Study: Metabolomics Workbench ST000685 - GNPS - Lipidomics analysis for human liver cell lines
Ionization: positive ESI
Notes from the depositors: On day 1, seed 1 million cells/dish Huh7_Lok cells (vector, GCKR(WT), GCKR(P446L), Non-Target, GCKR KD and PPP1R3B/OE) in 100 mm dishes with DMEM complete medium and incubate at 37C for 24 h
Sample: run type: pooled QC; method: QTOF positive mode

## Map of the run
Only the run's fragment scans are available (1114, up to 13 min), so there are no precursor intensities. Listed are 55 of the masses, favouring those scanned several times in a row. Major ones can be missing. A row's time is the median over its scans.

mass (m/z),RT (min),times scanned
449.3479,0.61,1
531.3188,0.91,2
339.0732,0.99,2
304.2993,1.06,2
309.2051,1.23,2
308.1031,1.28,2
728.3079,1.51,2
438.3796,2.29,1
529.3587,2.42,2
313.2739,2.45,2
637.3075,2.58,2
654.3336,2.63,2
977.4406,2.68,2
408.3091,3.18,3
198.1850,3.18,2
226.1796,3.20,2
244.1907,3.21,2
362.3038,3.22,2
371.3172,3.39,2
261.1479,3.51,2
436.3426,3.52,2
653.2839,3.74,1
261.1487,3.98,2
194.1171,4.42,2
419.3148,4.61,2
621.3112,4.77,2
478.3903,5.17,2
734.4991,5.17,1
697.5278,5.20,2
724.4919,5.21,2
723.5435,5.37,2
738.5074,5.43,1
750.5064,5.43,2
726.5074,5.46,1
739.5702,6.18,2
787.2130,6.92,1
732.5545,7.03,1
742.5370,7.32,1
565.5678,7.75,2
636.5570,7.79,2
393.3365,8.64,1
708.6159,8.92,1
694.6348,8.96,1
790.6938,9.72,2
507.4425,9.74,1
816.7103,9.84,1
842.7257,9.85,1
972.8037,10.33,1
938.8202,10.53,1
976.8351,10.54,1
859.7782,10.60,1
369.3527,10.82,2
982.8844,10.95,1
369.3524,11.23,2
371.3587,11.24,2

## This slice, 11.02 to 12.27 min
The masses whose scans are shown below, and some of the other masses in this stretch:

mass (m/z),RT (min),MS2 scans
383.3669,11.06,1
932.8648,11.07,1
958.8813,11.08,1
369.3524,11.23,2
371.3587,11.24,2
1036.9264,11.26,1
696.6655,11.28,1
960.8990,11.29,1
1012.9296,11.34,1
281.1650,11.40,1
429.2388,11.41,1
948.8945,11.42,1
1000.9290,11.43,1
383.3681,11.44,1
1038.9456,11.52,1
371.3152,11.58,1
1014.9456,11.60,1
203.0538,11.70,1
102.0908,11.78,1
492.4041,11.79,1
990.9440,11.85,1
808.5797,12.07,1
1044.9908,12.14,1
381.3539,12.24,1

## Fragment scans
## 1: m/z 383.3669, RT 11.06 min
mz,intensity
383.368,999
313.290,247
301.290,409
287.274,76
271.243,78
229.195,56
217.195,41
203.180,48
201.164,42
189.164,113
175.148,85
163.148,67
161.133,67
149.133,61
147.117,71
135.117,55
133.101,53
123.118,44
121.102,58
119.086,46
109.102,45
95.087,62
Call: Composition C28H47+; not identified further.
Peak formulas, by exact mass: 109.102 C8H13+; 119.086 C9H11+; 121.102 C9H13+; 123.118 C9H15+; 133.101 C10H13+; 135.117 C10H15+; 147.117 C11H15+; 149.133 C11H17+; 161.133 C12H17+; 163.148 C12H19+; 175.148 C13H19+; 189.164 C14H21+; 201.164 C15H21+; 203.180 C15H23+; 217.195 C16H25+; 229.195 C17H25+; 271.243 C20H31+; 287.274 C21H35+ (C7H12 lost); 301.290 C22H37+ (C6H10 lost); 313.290 C23H37+ (C5H10 lost); 383.368 precursor

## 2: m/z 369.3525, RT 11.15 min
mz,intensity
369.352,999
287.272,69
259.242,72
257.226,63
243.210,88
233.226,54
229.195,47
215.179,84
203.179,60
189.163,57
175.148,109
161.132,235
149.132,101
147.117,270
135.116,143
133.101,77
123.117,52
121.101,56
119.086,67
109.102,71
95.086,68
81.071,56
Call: Composition C27H45+; not identified further. Likely class: Steroids and steroid derivatives.
Peak formulas, by exact mass: 95.086 C7H11+; 109.102 C8H13+; 119.086 C9H11+; 121.101 C9H13+; 123.117 C9H15+; 133.101 C10H13+; 135.116 C10H15+; 147.117 C11H15+; 149.132 C11H17+; 161.132 C12H17+; 175.148 C13H19+; 189.163 C14H21+; 203.179 C15H23+; 215.179 C16H23+; 229.195 C17H25+; 233.226 C17H29+; 243.210 C18H27+; 257.226 C19H29+; 259.242 C19H31+; 287.272 C21H35+ (C6H10 lost); 369.352 precursor

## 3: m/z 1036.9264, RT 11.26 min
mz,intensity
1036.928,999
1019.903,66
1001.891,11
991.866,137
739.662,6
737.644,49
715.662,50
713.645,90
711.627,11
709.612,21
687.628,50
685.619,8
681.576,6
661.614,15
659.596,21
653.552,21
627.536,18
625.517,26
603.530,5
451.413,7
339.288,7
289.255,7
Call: Tentative composition C67H122NO6+.
Peak formulas, by exact mass: 339.288 C21H39O3+; 451.413 C29H55O3+; 625.517 C41H69O4+; 627.536 C41H71O4+; 653.552 C43H73O4+; 659.596 C43H79O4+; 661.614 C43H81O4+; 687.628 C45H83O4+; 709.612 C47H81O4+; 711.627 C47H83O4+; 713.645 C47H85O4+; 737.644 C49H85O4+; 739.662 C49H87O4+; 991.866 C65H115O6+ (C2H7N lost); 1001.891 C67H117O5+ (H2O + NH3 lost); 1019.903 C67H119O6+ (NH3 lost); 1036.928 precursor

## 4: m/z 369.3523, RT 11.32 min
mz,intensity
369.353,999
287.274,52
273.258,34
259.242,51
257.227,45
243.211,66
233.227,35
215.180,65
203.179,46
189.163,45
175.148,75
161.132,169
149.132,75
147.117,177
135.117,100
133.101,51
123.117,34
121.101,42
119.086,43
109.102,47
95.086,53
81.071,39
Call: Composition C27H45+; not identified further. Likely class: Steroids and steroid derivatives.
Peak formulas, by exact mass: 81.071 C6H9+; 95.086 C7H11+; 109.102 C8H13+; 119.086 C9H11+; 121.101 C9H13+; 123.117 C9H15+; 133.101 C10H13+; 135.117 C10H15+; 147.117 C11H15+; 149.132 C11H17+; 161.132 C12H17+; 175.148 C13H19+; 189.163 C14H21+; 203.179 C15H23+; 215.180 C16H23+; 233.227 C17H29+; 243.211 C18H27+; 257.227 C19H29+; 259.242 C19H31+; 273.258 C20H33+ (C7H12 lost); 287.274 C21H35+ (C6H10 lost); 369.353 precursor

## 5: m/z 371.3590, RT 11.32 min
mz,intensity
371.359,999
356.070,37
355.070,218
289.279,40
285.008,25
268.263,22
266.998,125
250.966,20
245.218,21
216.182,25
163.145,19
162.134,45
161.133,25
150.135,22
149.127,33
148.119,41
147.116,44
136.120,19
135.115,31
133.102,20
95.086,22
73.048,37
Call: Tentative composition C27H45+. The selected precursor is its M+2 isotope peak.

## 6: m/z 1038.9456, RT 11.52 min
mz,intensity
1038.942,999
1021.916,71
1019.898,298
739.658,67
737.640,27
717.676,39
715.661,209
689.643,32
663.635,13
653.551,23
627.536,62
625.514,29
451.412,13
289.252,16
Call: Composition C67H124NO6+; not identified further. Likely class: Glycerolipids.
Peak formulas, by exact mass: 289.252 C20H33O+; 451.412 C29H55O3+; 627.536 C41H71O4+; 653.551 C43H73O4+; 689.643 C45H85O4+; 715.661 C47H87O4+; 717.676 C47H89O4+; 737.640 C49H85O4+; 739.658 C49H87O4+; 1021.916 C67H121O6+ (NH3 lost); 1038.942 precursor

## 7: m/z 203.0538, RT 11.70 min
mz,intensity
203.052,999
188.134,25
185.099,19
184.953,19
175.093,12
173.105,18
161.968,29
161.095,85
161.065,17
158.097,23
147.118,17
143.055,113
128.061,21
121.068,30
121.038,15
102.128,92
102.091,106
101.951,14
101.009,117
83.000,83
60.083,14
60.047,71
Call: Unassigned.

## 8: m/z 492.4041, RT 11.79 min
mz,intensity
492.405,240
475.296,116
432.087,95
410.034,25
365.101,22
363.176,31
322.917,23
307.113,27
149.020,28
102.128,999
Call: By mass alone: 102.128 C6H16N+. Tentative formulas, best first: C30H54NO4+ 0.11.

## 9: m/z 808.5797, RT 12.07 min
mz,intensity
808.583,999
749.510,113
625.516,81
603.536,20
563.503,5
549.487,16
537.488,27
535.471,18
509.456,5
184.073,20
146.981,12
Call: Tentative composition C44H84NNaO8P+.
Peak formulas, by exact mass: 146.981 C2H5NaO4P+; 537.488 C34H65O4+; 603.536 C39H71O4+; 749.510 C41H75NaO8P+ (C3H9N lost); 808.583 precursor

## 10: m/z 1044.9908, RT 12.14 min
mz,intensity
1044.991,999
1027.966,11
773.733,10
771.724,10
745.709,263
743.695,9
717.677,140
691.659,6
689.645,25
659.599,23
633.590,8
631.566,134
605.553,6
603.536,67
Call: Tentative composition C67H130NO6+.
Peak formulas, by exact mass: 603.536 C39H71O4+; 631.566 C41H75O4+; 659.599 C43H79O4+; 689.645 C45H85O4+; 717.677 C47H89O4+; 745.709 C49H93O4+; 1027.966 C67H127O6+ (NH3 lost); 1044.991 precursor

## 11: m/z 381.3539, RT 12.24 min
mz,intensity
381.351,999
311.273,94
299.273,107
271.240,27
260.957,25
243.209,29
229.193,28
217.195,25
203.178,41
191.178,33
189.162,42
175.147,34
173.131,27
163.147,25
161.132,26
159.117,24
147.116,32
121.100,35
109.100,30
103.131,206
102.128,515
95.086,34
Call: By mass alone: 161.132 C12H17+, 147.116 C11H15+, 121.100 C9H13+, 109.100 C8H13+, 102.128 C6H16N+, 95.086 C7H11+.

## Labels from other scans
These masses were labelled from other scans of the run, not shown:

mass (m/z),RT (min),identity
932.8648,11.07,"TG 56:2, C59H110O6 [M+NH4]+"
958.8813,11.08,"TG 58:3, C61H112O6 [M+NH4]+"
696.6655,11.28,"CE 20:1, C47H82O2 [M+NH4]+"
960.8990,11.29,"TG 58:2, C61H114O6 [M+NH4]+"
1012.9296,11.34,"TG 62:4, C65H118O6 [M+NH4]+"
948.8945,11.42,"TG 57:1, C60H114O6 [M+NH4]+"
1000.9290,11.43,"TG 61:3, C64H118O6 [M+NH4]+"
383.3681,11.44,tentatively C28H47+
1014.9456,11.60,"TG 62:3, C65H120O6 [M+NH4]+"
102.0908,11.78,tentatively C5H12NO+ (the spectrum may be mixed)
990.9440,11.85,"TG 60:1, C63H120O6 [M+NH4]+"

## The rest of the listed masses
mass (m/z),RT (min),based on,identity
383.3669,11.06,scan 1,C28H47+
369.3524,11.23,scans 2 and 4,C27H45+
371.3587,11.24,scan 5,perhaps an isotope peak of C27H45+
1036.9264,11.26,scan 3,tentatively C67H122NO6+
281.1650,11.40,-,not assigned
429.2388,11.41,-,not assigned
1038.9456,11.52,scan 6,C67H124NO6+
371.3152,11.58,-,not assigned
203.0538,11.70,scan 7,not assigned
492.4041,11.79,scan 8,not assigned
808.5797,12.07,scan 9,tentatively C44H84NNaO8P+
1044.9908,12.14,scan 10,tentatively C67H130NO6+
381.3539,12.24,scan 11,not assigned